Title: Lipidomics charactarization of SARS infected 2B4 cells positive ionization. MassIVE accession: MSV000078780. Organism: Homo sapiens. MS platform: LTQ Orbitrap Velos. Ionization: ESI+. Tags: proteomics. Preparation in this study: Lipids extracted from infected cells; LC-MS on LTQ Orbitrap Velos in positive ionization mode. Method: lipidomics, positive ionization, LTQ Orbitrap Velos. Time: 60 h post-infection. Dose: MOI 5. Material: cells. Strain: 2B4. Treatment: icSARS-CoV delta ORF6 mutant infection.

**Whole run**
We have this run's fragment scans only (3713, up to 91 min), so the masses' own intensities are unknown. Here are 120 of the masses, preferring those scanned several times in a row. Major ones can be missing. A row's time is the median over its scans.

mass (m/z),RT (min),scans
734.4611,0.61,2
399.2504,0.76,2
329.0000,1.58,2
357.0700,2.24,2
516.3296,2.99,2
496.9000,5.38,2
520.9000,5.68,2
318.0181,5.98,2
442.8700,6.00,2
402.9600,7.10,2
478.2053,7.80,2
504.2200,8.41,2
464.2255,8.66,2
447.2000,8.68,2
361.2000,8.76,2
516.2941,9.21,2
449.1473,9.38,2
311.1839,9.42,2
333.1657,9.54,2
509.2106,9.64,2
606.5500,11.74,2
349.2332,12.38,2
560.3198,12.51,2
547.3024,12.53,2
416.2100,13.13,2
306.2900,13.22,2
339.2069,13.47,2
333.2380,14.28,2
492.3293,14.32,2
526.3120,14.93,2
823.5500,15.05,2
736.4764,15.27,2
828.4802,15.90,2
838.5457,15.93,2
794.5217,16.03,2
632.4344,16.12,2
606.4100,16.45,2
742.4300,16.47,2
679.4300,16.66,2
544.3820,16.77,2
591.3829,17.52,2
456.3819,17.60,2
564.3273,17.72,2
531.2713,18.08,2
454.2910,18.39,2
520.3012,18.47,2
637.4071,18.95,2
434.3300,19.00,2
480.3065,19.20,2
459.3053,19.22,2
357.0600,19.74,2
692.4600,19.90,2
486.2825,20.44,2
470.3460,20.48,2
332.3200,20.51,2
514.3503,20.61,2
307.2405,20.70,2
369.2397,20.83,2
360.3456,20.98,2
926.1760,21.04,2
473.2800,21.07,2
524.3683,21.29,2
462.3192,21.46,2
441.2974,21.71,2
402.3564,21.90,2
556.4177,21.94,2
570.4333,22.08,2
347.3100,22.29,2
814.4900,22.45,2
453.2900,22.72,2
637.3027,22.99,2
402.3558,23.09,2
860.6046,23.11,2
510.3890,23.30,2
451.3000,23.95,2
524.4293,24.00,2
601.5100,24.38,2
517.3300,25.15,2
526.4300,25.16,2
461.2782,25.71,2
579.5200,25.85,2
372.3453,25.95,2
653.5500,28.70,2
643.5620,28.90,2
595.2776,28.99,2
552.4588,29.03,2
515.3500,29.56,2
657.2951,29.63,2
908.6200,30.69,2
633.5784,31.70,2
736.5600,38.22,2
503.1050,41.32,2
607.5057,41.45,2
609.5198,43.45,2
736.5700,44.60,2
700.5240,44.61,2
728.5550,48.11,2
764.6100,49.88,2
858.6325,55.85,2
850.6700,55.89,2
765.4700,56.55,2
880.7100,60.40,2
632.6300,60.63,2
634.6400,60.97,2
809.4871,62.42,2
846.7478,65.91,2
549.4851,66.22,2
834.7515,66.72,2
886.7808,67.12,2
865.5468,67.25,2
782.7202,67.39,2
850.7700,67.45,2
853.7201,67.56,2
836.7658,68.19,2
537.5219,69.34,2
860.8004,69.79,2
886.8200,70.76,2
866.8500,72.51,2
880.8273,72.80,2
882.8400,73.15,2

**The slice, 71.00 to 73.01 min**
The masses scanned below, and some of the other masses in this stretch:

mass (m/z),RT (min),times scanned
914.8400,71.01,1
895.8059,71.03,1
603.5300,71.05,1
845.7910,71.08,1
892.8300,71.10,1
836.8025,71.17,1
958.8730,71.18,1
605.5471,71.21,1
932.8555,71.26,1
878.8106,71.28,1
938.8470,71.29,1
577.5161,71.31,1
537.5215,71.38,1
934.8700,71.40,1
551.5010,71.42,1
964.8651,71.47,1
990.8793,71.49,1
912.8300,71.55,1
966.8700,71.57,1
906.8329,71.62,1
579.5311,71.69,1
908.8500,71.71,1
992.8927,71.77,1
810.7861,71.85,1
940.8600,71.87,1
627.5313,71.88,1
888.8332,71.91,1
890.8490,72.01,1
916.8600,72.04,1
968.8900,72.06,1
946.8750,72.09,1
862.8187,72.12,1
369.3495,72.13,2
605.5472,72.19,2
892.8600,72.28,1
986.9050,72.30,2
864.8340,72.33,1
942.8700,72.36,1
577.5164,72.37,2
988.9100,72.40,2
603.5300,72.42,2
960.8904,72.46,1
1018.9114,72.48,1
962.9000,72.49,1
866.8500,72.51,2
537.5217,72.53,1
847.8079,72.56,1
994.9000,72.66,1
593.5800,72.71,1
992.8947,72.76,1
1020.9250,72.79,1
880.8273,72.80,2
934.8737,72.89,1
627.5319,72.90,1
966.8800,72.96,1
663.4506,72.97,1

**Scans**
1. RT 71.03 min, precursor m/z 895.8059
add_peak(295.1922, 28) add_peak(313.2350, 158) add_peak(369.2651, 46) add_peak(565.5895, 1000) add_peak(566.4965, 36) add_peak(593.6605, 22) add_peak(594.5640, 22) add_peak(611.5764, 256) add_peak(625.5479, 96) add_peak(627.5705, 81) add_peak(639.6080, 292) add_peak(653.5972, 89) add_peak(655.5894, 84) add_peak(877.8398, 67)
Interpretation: Ion C59H107O5+, likely [M+H]+ of C59H106O5; structure open. (p = 0.88). Class: Glycerolipids. A better scan would help confirm this.
Peaks: 627.5705 C42H75O3+; 565.5895 C38H77O2+; 313.2350 C18H33O4+

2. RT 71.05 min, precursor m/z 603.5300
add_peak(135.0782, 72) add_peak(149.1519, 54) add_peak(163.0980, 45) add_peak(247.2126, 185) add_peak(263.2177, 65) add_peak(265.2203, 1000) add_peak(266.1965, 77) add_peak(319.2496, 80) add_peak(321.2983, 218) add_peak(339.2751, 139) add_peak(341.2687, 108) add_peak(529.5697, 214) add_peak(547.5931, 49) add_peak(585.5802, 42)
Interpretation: Ion formula probably C39H71O4+. A better scan would help confirm this. Much of the strong signal is not assigned to this ion.

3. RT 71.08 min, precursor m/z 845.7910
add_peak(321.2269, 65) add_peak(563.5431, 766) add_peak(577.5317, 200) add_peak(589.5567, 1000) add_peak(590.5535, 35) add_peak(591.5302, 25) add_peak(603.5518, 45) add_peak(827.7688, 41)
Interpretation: Ion formula probably C55H105O5+.

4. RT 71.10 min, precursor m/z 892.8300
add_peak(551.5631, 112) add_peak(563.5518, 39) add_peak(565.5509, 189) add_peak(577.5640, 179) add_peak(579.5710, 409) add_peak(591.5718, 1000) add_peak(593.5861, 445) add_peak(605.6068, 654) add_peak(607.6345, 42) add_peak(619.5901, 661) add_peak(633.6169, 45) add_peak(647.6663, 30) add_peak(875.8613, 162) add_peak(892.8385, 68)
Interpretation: Composition C56H110NO6+; not identified further. A better scan would help confirm this.

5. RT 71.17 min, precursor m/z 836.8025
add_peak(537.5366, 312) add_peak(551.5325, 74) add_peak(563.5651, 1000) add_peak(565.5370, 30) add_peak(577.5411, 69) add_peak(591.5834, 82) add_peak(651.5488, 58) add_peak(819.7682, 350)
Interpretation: Ion formula probably C53H106NO5+. A better scan would help confirm this.

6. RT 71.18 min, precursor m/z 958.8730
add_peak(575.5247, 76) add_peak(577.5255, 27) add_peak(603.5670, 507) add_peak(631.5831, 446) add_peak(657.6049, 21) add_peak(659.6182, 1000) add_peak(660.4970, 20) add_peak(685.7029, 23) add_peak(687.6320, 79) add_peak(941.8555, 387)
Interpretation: Ion formula probably C61H116NO6+. (p = 0.86).
Peaks: 631.5831 C38H79O6+; 603.5670 C40H75O3+

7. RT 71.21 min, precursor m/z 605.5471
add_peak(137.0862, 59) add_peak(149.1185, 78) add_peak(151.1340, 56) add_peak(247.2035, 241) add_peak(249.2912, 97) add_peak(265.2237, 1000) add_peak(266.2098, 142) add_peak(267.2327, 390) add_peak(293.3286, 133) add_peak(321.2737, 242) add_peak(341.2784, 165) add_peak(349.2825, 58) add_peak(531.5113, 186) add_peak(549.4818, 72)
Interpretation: Composition C39H73O4+; not identified further. A better scan would help confirm this.

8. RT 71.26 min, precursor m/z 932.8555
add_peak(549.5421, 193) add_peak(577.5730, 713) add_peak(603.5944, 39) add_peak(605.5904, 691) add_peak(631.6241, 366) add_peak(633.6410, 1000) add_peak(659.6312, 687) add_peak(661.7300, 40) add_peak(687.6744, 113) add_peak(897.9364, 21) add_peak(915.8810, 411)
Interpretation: Ion formula probably C59H114NO6+. A better scan would help confirm this.

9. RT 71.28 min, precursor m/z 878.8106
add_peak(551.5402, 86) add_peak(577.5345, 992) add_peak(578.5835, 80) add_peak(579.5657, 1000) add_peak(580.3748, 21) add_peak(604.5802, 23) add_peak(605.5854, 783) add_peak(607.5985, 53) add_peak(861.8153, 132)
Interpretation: Ion formula probably C55H108NO6+.

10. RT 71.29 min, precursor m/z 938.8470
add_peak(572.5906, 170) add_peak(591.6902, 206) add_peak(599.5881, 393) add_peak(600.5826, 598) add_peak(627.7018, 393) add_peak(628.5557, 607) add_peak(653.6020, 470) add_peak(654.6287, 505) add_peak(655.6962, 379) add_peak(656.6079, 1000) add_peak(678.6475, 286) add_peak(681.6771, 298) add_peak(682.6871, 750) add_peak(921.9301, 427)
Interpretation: Ion formula probably C61H112NO5+. Another ion of the same compound would help confirm this.

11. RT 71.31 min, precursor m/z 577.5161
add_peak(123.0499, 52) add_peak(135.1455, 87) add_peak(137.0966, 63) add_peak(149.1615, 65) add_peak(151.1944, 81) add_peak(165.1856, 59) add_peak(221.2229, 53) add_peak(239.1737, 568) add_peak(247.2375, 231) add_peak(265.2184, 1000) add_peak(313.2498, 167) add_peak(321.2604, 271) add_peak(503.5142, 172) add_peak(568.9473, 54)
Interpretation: Ion formula probably C37H69O4+.

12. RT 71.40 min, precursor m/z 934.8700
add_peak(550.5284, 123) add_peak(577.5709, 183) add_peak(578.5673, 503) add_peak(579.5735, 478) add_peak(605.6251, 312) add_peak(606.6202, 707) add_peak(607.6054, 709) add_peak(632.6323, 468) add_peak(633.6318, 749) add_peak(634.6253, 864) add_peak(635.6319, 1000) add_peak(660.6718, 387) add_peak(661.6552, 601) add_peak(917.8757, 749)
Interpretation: Ion formula probably C59H116NO6+. A better scan would help confirm this.

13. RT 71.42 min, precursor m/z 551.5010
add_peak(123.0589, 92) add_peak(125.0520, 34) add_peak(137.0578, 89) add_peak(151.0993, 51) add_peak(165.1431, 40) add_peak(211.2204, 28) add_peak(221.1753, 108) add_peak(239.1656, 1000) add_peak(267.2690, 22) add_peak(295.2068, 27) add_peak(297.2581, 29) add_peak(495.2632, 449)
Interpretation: Composition C35H67O4+; not identified further. A better scan would help confirm this.

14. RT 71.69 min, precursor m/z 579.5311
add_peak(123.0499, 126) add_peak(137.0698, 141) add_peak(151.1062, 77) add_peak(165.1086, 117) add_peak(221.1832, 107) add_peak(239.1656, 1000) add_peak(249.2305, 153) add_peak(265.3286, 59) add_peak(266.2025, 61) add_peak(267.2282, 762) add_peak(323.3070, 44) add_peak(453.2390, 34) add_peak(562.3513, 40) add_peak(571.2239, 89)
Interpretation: Composition C37H71O4+; not identified further. A better scan would help confirm this.

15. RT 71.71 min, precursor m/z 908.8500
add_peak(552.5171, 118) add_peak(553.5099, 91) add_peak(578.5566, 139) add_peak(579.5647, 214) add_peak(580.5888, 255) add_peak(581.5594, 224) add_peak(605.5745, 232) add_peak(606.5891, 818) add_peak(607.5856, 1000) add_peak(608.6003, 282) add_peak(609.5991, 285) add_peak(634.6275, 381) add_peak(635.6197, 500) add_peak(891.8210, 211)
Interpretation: Ion formula probably C57H112NO6+. The selected precursor is its M+2 isotope peak.

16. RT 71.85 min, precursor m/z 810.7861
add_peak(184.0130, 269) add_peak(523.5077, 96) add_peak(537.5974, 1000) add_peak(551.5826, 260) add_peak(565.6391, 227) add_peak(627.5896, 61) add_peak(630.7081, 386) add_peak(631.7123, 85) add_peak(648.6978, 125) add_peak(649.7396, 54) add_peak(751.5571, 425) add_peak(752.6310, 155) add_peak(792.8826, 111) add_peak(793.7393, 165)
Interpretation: Ion formula probably C51H104NO5+.

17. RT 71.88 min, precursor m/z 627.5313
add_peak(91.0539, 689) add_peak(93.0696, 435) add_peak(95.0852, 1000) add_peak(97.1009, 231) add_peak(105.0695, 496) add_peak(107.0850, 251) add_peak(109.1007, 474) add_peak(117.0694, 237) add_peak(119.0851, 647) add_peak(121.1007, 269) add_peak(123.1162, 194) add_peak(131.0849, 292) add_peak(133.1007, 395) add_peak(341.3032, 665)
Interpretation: Ion C41H71O4+, likely [M+H-H2O]+ of C41H72O5; structure open. (p = 0.94). Class: Glycerolipids.
Peaks: 341.3032 C21H41O3+; 133.1007 C10H13+; 131.0849 C10H11+; 123.1162 C9H15+; 121.1007 C9H13+; 119.0851 C9H11+; 117.0694 C9H9+; 109.1007 C8H13+; 107.0850 C8H11+; 105.0695 C8H9+; 97.1009 C7H13+; 95.0852 C7H11+; 93.0696 C7H9+; 91.0539 C7H7+

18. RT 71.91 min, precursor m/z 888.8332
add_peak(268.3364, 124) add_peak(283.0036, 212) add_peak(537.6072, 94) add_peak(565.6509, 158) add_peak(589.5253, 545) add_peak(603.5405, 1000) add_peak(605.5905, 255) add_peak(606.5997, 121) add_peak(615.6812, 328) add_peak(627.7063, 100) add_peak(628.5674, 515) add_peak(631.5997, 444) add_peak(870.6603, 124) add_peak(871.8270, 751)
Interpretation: Ion formula probably C57H110NO5+.

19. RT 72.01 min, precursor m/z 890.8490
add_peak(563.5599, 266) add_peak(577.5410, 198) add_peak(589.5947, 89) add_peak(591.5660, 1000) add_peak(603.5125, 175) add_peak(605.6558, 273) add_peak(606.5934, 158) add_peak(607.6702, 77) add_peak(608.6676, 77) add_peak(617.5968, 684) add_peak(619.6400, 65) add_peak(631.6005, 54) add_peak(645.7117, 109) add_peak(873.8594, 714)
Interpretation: Ion formula probably C57H112NO5+.

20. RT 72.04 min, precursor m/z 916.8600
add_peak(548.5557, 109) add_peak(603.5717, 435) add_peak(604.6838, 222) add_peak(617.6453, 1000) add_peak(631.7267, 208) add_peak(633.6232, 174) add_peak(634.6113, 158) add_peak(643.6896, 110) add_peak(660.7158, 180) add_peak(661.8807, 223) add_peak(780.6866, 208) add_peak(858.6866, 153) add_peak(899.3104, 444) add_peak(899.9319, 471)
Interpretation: Ion formula probably C59H114NO5+. A better scan would help confirm this.

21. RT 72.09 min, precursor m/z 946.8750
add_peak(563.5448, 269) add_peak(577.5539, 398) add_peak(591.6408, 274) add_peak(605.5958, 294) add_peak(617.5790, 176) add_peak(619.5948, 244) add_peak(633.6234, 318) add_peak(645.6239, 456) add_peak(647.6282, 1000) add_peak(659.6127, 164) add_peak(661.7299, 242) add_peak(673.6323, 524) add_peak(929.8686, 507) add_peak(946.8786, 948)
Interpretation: Ion formula probably C60H116NO6+.

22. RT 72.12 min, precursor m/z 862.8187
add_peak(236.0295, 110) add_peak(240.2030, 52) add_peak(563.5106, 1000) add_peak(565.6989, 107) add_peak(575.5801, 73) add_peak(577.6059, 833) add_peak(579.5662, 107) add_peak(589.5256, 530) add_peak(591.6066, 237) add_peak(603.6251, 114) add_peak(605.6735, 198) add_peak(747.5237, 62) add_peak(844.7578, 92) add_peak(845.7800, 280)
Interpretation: Ion formula probably C55H108NO5+.

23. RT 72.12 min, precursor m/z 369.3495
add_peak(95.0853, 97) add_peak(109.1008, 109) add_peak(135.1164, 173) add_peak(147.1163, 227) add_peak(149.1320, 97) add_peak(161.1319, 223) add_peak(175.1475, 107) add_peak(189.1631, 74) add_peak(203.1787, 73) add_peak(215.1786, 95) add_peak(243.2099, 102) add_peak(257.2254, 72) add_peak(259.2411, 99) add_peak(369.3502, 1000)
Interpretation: Composition C27H45+; not identified further. (p = 1.00). Class: Steroids and steroid derivatives.
Peaks: 369.3502 C27H45+ (precursor); 259.2411 C19H31+; 257.2254 C19H29+; 243.2099 C18H27+; 215.1786 C16H23+; 203.1787 C15H23+; 189.1631 C14H21+; 175.1475 C13H19+; 161.1319 C12H17+; 149.1320 C11H17+; 147.1163 C11H15+; 135.1164 C10H15+; 109.1008 C8H13+; 95.0853 C7H11+

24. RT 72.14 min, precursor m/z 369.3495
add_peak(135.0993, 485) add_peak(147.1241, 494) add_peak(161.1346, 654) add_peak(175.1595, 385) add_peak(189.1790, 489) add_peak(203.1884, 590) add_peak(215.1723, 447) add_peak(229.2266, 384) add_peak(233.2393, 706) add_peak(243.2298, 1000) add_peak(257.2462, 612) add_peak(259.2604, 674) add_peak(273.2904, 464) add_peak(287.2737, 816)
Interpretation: Composition C27H45+; not identified further. A better scan would help confirm this. Much of the strong signal is not assigned to this ion.

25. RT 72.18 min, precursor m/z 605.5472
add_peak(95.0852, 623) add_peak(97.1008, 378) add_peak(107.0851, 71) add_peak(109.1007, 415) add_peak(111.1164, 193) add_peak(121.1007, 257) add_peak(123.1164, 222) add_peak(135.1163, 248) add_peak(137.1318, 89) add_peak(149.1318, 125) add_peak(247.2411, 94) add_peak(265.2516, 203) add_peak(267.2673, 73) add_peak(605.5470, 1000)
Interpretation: Ion C39H73O4+, likely [M+H-H2O]+ of C39H74O5; structure open. (p = 0.95). Class: Glycerolipids.
Peaks: 605.5470 C39H73O4+ (precursor); 267.2673 C18H35O+; 265.2516 C18H33O+; 247.2411 C18H31+; 149.1318 C11H17+; 137.1318 C10H17+; 135.1163 C10H15+; 123.1164 C9H15+; 121.1007 C9H13+; 111.1164 C8H15+; 109.1007 C8H13+; 107.0851 C8H11+; 97.1008 C7H13+; 95.0852 C7H11+

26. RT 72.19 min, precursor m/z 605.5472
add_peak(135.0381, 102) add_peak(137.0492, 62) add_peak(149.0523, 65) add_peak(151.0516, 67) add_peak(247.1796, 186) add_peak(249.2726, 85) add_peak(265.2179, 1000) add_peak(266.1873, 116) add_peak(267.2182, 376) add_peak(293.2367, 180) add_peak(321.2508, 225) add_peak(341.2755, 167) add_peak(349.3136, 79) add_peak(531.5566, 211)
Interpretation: Composition C39H73O4+; not identified further. A better scan would help confirm this.

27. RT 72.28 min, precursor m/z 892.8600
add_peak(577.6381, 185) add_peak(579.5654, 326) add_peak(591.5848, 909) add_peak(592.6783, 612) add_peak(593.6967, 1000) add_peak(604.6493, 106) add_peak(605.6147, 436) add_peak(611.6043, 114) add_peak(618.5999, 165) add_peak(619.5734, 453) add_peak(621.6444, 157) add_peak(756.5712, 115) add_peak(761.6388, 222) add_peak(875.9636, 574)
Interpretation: Ion formula probably C57H114NO5+. A better scan would help confirm this.

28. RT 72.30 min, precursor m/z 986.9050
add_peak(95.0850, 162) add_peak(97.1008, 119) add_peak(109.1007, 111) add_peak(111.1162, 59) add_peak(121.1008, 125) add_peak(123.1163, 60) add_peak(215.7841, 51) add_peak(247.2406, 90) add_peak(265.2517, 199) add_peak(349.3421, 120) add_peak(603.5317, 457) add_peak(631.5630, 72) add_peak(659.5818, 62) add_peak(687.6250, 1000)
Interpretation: Lipid: TG 60:3 (C63H116O6, [M+NH4]+). Sum composition; the individual chains are not resolved.
Peaks: 687.6250 C45H83O4+; 631.5630 C41H75O4+; 603.5317 C39H71O4+; 265.2517 C18H33O+; 247.2406 C18H31+; 123.1163 C9H15+; 121.1008 C9H13+; 111.1162 C8H15+; 109.1007 C8H13+; 97.1008 C7H13+; 95.0850 C7H11+

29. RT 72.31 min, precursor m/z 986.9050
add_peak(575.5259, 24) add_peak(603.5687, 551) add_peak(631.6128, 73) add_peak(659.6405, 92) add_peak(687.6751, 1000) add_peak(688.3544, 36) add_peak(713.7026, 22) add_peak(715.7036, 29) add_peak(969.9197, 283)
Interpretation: Ion formula probably C63H120NO6+.

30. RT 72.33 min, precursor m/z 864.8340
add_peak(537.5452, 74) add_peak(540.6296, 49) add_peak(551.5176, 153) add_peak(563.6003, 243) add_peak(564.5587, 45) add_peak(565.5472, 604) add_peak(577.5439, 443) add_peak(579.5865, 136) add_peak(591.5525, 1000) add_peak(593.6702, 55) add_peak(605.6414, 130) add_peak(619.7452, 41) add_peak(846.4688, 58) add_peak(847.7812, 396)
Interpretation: Ion formula probably C55H110NO5+.

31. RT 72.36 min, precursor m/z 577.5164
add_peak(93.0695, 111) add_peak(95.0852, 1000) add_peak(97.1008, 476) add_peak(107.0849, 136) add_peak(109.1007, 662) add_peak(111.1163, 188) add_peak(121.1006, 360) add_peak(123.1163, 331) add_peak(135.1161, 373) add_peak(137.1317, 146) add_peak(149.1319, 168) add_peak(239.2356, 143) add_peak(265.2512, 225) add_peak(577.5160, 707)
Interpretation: Composition C37H69O4+; not identified further. (p = 1.00). Class: Glycerolipids.
Peaks: 577.5160 C37H69O4+ (precursor); 265.2512 C18H33O+; 239.2356 C16H31O+; 149.1319 C11H17+; 137.1317 C10H17+; 135.1161 C10H15+; 123.1163 C9H15+; 121.1006 C9H13+; 111.1163 C8H15+; 109.1007 C8H13+; 107.0849 C8H11+; 97.1008 C7H13+; 95.0852 C7H11+; 93.0695 C7H9+

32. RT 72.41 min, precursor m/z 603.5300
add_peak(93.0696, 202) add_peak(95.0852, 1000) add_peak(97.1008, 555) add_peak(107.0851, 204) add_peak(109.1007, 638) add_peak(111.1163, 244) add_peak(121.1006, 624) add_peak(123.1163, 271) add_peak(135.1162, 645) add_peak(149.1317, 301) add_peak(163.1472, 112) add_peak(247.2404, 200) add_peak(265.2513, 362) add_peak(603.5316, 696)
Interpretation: Ion C39H71O4+, likely [M+H-H2O]+ of C39H72O5; structure open. (p = 0.96). Class: Glycerolipids.
Peaks: 603.5316 C39H71O4+ (precursor); 265.2513 C18H33O+; 247.2404 C18H31+; 163.1472 C12H19+; 149.1317 C11H17+; 135.1162 C10H15+; 123.1163 C9H15+; 121.1006 C9H13+; 111.1163 C8H15+; 109.1007 C8H13+; 107.0851 C8H11+; 97.1008 C7H13+; 95.0852 C7H11+; 93.0696 C7H9+

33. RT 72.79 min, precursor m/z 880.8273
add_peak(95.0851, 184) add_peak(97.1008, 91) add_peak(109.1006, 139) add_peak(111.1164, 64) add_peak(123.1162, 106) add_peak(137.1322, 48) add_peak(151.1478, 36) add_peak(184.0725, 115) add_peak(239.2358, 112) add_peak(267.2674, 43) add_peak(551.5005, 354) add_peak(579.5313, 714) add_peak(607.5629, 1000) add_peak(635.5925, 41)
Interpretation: Level 3: TG 52:0 | C55H106O6 | [M+NH4]+. Only the total of carbons and double bonds is known.
Peaks: 635.5925 C41H79O4+; 607.5629 C39H75O4+; 579.5313 C37H71O4+; 551.5005 C35H67O4+; 267.2674 C18H35O+; 239.2358 C16H31O+; 137.1322 C10H17+; 123.1162 C9H15+; 111.1164 C8H15+; 109.1006 C8H13+; 97.1008 C7H13+; 95.0851 C7H11+

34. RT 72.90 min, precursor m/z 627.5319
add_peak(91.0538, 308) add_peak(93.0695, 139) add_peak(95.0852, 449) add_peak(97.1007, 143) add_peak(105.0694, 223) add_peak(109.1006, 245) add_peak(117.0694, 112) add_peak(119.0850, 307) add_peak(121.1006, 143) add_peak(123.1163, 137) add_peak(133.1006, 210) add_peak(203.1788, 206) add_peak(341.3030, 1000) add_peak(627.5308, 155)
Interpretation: Ion C41H71O4+, likely [M+H-H2O]+ of C41H72O5; structure open. (p = 0.95). Class: Glycerolipids.
Peaks: 627.5308 C41H71O4+ (precursor); 341.3030 C21H41O3+; 203.1788 C15H23+; 133.1006 C10H13+; 123.1163 C9H15+; 121.1006 C9H13+; 119.0850 C9H11+; 117.0694 C9H9+; 109.1006 C8H13+; 105.0694 C8H9+; 97.1007 C7H13+; 95.0852 C7H11+; 93.0695 C7H9+; 91.0538 C7H7+

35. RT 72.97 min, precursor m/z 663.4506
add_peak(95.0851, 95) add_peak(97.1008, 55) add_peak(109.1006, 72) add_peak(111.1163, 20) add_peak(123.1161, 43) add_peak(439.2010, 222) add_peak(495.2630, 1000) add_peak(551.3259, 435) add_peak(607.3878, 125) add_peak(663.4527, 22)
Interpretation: Neutral formula C42H63O4P ([M+H]+); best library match Tris(2,4-di-tert-butylphenyl)phosphate, SMILES CC(C)(C)c1ccc(OP(=O)(Oc2ccc(C(C)(C)C)cc2C(C)(C)C)Oc2ccc(C(C)(C)C)cc2C(C)(C)C)c(C(C)(C)C)c1. Class: Organic phosphoric acids and derivatives.
Peaks: 663.4527 C42H64O4P+ (precursor); 607.3878 C38H56O4P+ (C4H8 lost); 551.3259 C34H48O4P+; 495.2630 C30H40O4P+; 439.2010 C26H32O4P+

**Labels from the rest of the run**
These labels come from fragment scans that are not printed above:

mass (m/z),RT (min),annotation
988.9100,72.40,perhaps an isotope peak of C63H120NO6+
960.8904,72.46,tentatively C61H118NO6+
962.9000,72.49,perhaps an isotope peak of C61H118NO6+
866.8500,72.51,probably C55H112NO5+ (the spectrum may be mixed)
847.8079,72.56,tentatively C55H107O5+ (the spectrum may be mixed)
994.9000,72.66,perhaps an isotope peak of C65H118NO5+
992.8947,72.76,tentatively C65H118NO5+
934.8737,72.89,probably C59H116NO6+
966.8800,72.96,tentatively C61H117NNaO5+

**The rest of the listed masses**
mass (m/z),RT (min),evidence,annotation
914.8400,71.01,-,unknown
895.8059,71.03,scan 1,probably C59H106O5 [M+H]+
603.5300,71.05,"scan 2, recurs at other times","tentatively C39H71O4+ (the spectrum may be mixed) (perhaps background, or a peak's tail)"
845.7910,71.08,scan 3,tentatively C55H105O5+
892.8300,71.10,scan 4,probably C56H110NO6+
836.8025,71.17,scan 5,tentatively C53H106NO5+
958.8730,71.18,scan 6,tentatively C61H116NO6+
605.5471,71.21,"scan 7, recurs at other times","probably C39H73O4+ (perhaps background, or a peak's tail)"
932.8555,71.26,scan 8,tentatively C59H114NO6+
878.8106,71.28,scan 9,tentatively C55H108NO6+
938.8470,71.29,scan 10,tentatively C61H112NO5+
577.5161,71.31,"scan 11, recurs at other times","tentatively C37H69O4+ (perhaps background, or a peak's tail)"
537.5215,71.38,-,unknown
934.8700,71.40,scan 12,tentatively C59H116NO6+
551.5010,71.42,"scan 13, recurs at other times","probably C35H67O4+ (perhaps background, or a peak's tail)"
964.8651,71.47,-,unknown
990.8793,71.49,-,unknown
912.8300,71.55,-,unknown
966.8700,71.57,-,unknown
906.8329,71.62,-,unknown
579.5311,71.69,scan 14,probably C37H71O4+
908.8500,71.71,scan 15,perhaps an isotope peak of C57H112NO6+
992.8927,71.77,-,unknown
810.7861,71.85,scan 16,tentatively C51H104NO5+
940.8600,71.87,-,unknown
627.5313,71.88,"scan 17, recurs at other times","probably C41H72O5 [M+H-H2O]+ (perhaps background, or a peak's tail)"
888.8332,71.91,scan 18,tentatively C57H110NO5+
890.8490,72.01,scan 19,tentatively C57H112NO5+
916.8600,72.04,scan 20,tentatively C59H114NO5+
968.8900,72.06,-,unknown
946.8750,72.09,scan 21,tentatively C60H116NO6+
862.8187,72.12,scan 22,tentatively C55H108NO5+
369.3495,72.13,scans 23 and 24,C27H45+
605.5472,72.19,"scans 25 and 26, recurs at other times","probably C39H74O5 [M+H-H2O]+ (perhaps background, or a peak's tail)"
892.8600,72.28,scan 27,tentatively C57H114NO5+
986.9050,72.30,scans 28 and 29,"TG 60:3, C63H116O6 [M+NH4]+"
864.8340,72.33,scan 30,tentatively C55H110NO5+
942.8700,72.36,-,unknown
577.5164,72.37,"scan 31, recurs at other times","C37H69O4+ (perhaps background, or a peak's tail)"
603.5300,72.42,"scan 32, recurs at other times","probably C39H72O5 [M+H-H2O]+ (perhaps background, or a peak's tail)"
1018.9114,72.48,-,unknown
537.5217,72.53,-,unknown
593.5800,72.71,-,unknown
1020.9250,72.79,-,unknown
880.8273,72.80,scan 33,"TG 52:0, C55H106O6 [M+NH4]+"
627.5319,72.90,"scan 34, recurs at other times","probably C41H72O5 [M+H-H2O]+ (perhaps background, or a peak's tail)"
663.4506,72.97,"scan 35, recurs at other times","putatively Tris(2,4-di-tert-butylphenyl)phosphate, C42H63O4P [M+H]+, usually a lab contaminant (perhaps background, or a peak's tail)"